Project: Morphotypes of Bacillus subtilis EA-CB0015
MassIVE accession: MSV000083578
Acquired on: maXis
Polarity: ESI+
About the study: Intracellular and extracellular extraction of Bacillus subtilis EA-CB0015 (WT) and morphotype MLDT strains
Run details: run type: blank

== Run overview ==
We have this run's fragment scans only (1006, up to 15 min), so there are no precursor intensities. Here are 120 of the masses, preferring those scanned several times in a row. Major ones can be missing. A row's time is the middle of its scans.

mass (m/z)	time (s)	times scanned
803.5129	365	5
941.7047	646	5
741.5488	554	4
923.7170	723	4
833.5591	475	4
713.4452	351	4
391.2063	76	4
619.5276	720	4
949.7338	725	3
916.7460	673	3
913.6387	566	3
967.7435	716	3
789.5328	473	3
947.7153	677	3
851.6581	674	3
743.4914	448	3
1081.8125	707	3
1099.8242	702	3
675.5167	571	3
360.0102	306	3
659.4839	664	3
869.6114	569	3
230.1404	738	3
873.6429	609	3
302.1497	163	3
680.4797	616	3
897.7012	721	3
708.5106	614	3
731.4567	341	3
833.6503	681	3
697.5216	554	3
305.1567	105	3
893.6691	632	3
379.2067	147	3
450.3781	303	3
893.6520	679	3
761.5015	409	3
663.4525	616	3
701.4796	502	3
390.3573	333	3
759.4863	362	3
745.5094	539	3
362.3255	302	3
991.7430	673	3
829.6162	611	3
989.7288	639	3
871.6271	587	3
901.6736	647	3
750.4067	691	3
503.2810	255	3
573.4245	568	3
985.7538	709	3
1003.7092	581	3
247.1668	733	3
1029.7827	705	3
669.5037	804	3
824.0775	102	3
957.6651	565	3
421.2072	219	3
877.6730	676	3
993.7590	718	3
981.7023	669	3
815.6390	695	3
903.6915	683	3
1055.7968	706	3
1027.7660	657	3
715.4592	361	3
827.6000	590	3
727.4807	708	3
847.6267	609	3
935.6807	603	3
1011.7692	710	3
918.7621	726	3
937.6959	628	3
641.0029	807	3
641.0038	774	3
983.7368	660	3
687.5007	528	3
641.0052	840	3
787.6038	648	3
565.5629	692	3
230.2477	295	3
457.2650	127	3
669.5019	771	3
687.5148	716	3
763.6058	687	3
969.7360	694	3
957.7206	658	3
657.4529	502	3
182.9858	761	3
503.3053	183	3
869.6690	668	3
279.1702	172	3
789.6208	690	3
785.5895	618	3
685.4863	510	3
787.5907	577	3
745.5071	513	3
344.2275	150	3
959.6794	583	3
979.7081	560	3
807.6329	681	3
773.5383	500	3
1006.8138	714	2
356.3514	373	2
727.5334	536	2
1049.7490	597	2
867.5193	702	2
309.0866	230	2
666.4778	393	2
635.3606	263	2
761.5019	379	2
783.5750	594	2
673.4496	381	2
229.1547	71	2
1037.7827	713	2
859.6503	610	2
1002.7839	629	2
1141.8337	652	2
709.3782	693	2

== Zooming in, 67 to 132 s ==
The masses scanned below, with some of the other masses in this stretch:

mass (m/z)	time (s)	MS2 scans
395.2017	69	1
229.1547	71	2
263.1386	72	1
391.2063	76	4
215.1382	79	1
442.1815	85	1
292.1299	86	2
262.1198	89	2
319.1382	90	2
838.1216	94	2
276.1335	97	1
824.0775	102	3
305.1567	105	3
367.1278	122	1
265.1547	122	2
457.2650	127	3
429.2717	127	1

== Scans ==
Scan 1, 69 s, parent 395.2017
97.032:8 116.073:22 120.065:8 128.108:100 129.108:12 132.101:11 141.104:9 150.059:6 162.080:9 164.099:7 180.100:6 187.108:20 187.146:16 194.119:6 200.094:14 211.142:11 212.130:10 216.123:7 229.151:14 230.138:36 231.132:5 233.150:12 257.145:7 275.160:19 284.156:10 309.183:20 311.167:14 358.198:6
Precursor loses C6H10O5 to 233.150. By mass alone: 120.065 C4H10NO3+.

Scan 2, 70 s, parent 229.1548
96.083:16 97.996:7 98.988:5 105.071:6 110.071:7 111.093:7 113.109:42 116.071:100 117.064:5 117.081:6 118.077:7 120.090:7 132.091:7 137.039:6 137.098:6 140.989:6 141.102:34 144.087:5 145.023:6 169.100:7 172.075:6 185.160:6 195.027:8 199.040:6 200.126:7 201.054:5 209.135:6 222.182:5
By mass alone: 116.071 C5H10NO2+, 113.109 C6H13N2+, 111.093 C6H11N2+. Candidate ion formulas, none certain: C11H21N2O3+ 0.39.

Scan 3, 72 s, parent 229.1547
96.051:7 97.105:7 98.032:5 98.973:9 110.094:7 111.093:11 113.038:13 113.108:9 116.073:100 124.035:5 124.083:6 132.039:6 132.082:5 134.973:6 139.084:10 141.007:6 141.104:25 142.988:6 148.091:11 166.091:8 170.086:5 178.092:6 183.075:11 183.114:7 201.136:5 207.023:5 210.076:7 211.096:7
Ion formula probably C11H21N2O3+. This spectrum alone may not be enough to confirm it. Some main peaks are unassigned, so the spectrum may be mixed.

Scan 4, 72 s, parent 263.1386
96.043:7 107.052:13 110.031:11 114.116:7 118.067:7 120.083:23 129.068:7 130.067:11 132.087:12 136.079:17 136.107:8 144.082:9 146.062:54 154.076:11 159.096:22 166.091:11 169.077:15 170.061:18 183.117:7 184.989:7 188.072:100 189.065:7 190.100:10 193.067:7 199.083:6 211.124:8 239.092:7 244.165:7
Likely formula C14H18N2O3 ([M+H]+, ion C14H19N2O3+). Some main peaks are unassigned, so the spectrum may be mixed.

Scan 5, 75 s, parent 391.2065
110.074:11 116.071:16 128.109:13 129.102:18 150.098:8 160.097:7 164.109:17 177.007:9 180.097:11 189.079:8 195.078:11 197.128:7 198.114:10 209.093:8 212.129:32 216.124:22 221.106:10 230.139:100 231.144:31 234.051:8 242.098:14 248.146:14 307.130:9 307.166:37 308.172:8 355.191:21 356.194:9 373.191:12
Likely formula C17H30N2O8 ([M+H]+, ion C17H31N2O8+). Class: Carboxylic acids and derivatives. A better scan would help confirm this.
Peak formulas, by exact mass:
116.071: C5H10NO2+
128.109: C7H14NO+
129.102: C6H13N2O+
160.097: C7H14NO3+
195.078: C9H11N2O3+
197.128: C10H17N2O2+
198.114: C10H16NO3+
209.093: C10H13N2O3+
212.129: C11H18NO3+
216.124: C10H18NO4+
230.139: C11H20NO4+
307.130: C15H19N2O5+
307.166: C16H23N2O4+
355.191: C17H27N2O6+ (2 H2O lost)
Ranked candidates for C17H30N2O8 [M+H]+:
CC(C)CC(NCC(=O)C(O)C(O)C(O)CO)C(=O)N1CCCC1C(=O)O (in silico) 16%
other 84%

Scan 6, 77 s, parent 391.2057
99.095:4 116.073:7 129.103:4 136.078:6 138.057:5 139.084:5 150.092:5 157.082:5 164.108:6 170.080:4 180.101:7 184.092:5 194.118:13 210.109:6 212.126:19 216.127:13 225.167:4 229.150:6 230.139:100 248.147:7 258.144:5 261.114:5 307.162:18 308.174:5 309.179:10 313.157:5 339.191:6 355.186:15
Likely formula C17H30N2O8 ([M+H]+, ion C17H31N2O8+).
Peak formulas, by exact mass:
129.103: C6H13N2O+
138.057: C7H8NO2+
150.092: C9H12NO+
164.108: C10H14NO+
180.101: C10H14NO2+
194.118: C11H16NO2+
230.139: C11H20NO4+
261.114: C15H17O4+
355.186: C17H27N2O6+ (2 H2O lost)
Ranked candidates for C17H30N2O8 [M+H]+:
CC(C)CC(NCC(=O)C(O)C(O)C(O)CO)C(=O)N1CCCC1C(=O)O (in silico) 17%
CCC(C)C(NCC(=O)C(O)C(O)C(O)CO)C(=O)N1CCCC1C(=O)O (in silico) 3%
other 80%

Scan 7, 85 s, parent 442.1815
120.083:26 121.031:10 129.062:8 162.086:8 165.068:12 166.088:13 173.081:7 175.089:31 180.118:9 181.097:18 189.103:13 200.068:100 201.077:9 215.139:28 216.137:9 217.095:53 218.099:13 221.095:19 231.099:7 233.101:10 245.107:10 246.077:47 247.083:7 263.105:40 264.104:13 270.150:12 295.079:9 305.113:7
Ion formula probably C19H28N3O9+.
Peak formulas, by exact mass:
120.083: C8H10N+
166.088: C9H12NO2+
173.081: C8H13O4+
181.097: C9H13N2O2+
189.103: C11H13N2O+
201.077: C9H13O5+
215.139: C10H19N2O3+
231.099: C9H15N2O5+
245.107: C17H13N2+
246.077: C13H12NO4+
263.105: C13H15N2O4+
264.104: C17H14NO2+
270.150: C17H20NO2+
295.079: C9H15N2O9+
305.113: C15H17N2O5+

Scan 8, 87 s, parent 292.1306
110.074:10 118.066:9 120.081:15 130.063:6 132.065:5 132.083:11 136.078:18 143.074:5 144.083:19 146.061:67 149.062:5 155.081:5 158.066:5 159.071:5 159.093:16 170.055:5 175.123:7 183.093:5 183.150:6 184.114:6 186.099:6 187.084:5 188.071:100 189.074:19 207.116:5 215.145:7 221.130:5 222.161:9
[M+H]+ of C14H17N3O4; a weak lead is NC(CO)C(=O)NC(Cc1c[nH]c2ccccc12)C(=O)O or something close to it. Class: Carboxylic acids and derivatives.
Peak formulas, by exact mass:
118.066: C8H8N+
120.081: C8H10N+
132.065: C5H10NO3+
132.083: C9H10N+
144.083: C10H10N+
146.061: C9H8NO+
155.081: C7H11N2O2+
159.093: C10H11N2+
170.055: C6H8N3O3+
175.123: C11H15N2+
183.093: C12H11N2+
184.114: C13H14N+
188.071: C11H10NO2+
221.130: C12H17N2O2+ (C2HNO2 lost)

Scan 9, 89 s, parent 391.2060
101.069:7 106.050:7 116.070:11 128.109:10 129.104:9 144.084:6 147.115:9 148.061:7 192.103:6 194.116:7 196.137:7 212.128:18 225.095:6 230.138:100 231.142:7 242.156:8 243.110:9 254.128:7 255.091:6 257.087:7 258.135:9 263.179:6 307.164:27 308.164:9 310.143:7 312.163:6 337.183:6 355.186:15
Likely formula C17H30N2O8 ([M+H]+, ion C17H31N2O8+). Class: Carboxylic acids and derivatives. A better scan would help confirm this.
Peak formulas, by exact mass:
106.050: C3H8NO3+
116.070: C5H10NO2+
129.104: C6H13N2O+
148.061: C5H10NO4+
192.103: C11H14NO2+
212.128: C11H18NO3+
230.138: C11H20NO4+
242.156: C16H20NO+
243.110: C8H19O8+
258.135: C12H20NO5+
355.186: C17H27N2O6+ (2 H2O lost)
Ranked candidates for C17H30N2O8 [M+H]+:
CC(C)CC(NCC(=O)C(O)C(O)C(O)CO)C(=O)N1CCCC1C(=O)O (in silico) 14%
other 86%

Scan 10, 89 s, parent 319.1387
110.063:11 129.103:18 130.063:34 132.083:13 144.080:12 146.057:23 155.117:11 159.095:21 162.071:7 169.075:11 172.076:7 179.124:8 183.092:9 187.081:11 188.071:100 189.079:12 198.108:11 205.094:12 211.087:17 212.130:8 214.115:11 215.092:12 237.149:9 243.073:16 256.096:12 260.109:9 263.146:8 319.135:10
Ion formula probably C15H19N4O4+. This spectrum alone may not be enough to confirm it.
Peak formulas, by exact mass:
129.103: C6H13N2O+
144.080: C10H10N+
146.057: C4H8N3O3+
169.075: C11H9N2+
172.076: C11H10NO+
183.092: C12H11N2+
188.071: C11H10NO2+
205.094: C6H13N4O4+
211.087: C13H11N2O+
215.092: C11H11N4O+

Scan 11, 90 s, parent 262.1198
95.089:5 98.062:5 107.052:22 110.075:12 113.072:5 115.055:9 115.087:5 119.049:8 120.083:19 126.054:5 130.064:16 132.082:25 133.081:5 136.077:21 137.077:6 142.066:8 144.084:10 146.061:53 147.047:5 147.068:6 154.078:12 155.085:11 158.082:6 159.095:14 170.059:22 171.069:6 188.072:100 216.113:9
[M+H]+ of C13H15N3O3; probably Glycyl-tryptophan, NCC(=O)NC(Cc1c[nH]c2ccccc12)C(=O)O or a near isomer. Class: Carboxylic acids and derivatives.
Peak formulas, by exact mass:
113.072: C5H9N2O+
115.055: C9H7+
115.087: C5H11N2O+
119.049: C8H7O+
120.083: C8H10N+
126.054: C6H8NO2+
132.082: C9H10N+
136.077: C8H10NO+
142.066: C10H8N+
146.061: C9H8NO+
155.085: C12H11+
158.082: C7H12NO3+
170.059: C11H8NO+ (C2H8N2O2 lost)
188.072: C11H10NO2+ (C2H6N2O lost)
216.113: C12H14N3O+ (CH2O2 lost)

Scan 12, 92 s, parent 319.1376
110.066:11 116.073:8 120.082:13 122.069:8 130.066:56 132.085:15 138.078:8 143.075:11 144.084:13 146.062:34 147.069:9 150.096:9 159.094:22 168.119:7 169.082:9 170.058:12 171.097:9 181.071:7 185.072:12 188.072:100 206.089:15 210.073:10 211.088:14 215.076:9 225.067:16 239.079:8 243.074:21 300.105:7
By mass alone: 130.066 C9H8N+, 120.082 C8H10N+. Commonly read as 130.066 (indole methylene), though other structures fit.

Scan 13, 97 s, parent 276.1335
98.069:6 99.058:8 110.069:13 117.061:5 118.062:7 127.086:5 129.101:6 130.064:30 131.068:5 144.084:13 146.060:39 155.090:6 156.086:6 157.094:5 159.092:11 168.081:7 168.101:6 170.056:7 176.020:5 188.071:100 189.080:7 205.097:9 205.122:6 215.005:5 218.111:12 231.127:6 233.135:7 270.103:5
Likely formula C14H17N3O3 ([M+H]+, ion C14H18N3O3+). Class: Carboxylic acids and derivatives.
Peak formulas, by exact mass:
118.062: C3H8N3O2+
127.086: C6H11N2O+
146.060: C9H8NO+
159.092: C10H11N2+
168.081: C12H10N+
168.101: C9H14NO2+
170.056: C6H8N3O3+
188.071: C11H10NO2+ (C3H8N2O lost)
205.097: C11H13N2O2+ (C3H5NO lost)
205.122: C13H17O2+ (CHN3O lost)
Ranked candidates for C14H17N3O3 [M+H]+:
Alanyl-tryptophan, CC(N)C(=O)NC(Cc1c[nH]c2ccccc12)C(=O)O 43%
CNCC(=O)NC(Cc1c[nH]c2ccccc12)C(=O)O 4%
other 53%

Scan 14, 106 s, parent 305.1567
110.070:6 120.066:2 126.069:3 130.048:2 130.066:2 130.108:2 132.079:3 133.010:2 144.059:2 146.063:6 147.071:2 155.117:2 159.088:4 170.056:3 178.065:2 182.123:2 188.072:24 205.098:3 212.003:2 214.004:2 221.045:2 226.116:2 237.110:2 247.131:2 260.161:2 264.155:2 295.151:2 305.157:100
By mass alone: 120.066 C4H10NO3+.

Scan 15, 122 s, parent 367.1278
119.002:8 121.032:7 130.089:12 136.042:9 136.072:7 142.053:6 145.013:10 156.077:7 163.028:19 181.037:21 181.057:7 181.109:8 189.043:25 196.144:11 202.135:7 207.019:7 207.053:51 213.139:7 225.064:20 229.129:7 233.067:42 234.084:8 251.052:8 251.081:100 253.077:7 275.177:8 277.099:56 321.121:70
Candidate ion formulas, none certain: C12H23N4O7S+ 0.13.

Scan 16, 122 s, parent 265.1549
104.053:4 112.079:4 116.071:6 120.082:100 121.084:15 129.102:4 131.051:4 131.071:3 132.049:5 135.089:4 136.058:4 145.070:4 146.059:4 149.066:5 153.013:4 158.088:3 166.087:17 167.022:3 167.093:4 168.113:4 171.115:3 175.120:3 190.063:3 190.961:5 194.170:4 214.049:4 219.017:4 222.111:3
Likely formula C14H20N2O3 ([M+H]+, ion C14H21N2O3+). Class: Carboxylic acids and derivatives.
Peak formulas, by exact mass:
116.071: C5H10NO2+
120.082: C8H10N+
166.087: C9H12NO2+ (C5H9NO lost)

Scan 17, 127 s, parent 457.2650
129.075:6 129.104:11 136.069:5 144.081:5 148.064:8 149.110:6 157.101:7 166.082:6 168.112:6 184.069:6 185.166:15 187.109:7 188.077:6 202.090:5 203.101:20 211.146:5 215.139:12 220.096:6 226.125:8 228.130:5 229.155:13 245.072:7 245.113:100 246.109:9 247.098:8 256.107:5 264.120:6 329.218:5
Likely formula C21H36N4O7 ([M+H]+, ion C21H37N4O7+). A better scan would help confirm this.
Peak formulas, by exact mass:
144.081: C10H10N+
157.101: C12H13+
166.082: C4H12N3O4+
185.166: C10H21N2O+
187.109: C8H15N2O3+
211.146: C11H19N2O2+
215.139: C10H19N2O3+
226.125: C15H16NO+
229.155: C11H21N2O3+
245.072: C16H9N2O+
245.113: C10H17N2O5+
246.109: C9H16N3O5+
264.120: C9H18N3O6+
329.218: C15H29N4O4+

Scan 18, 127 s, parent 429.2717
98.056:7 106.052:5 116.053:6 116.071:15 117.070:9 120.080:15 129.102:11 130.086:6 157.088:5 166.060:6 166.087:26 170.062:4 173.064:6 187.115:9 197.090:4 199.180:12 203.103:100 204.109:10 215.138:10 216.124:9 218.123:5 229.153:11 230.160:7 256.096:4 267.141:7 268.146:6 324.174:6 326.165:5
Likely formula C20H36N4O6 ([M+H]+, ion C20H37N4O6+). A better scan would help confirm this.
Peak formulas, by exact mass:
106.052: C3H8NO3+
116.071: C5H10NO2+
117.070: C9H9+
120.080: C8H10N+
129.102: C6H13N2O+
157.088: C8H13O3+
166.060: C7H8N3O2+
166.087: C9H12NO2+
170.062: C11H8NO+
199.180: C11H23N2O+
203.103: C8H15N2O4+
215.138: C10H19N2O3+
216.124: C10H18NO4+

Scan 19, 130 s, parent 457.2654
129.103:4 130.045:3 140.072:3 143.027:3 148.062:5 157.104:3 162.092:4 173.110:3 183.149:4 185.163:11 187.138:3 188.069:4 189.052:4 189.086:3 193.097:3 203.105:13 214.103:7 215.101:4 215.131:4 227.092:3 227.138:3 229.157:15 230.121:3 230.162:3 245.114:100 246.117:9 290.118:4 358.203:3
Likely formula C21H36N4O7 ([M+H]+, ion C21H37N4O7+). A better scan would help confirm this.
Peak formulas, by exact mass:
129.103: C6H13N2O+
148.062: C5H10NO4+
162.092: C10H12NO+
189.052: C6H9N2O5+
203.105: C8H15N2O4+
214.103: C5H16N3O6+
215.101: C4H15N4O6+
229.157: C11H21N2O3+
245.114: C10H17N2O5+

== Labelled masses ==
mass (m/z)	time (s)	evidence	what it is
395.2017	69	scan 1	unknown
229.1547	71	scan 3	tentatively C11H21N2O3+ (the spectrum may be mixed)
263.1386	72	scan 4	probably C14H18N2O3 [M+H]+ (the spectrum may be mixed)
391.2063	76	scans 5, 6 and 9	probably C17H30N2O8 [M+H]+
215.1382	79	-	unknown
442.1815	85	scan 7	tentatively C19H28N3O9+
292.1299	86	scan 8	tentatively NC(CO)C(=O)NC(Cc1c[nH]c2ccccc12)C(=O)O or an isomer, C14H17N3O4 [M+H]+
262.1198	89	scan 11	likely Glycyl-tryptophan or an isomer, C13H15N3O3 [M+H]+
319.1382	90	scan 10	tentatively C15H19N4O4+
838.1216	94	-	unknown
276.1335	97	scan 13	probably C14H17N3O3 [M+H]+
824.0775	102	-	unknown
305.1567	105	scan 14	unknown
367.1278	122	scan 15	unknown
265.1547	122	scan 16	probably C14H20N2O3 [M+H]+
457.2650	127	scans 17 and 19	probably C21H36N4O7 [M+H]+
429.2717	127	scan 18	probably C20H36N4O6 [M+H]+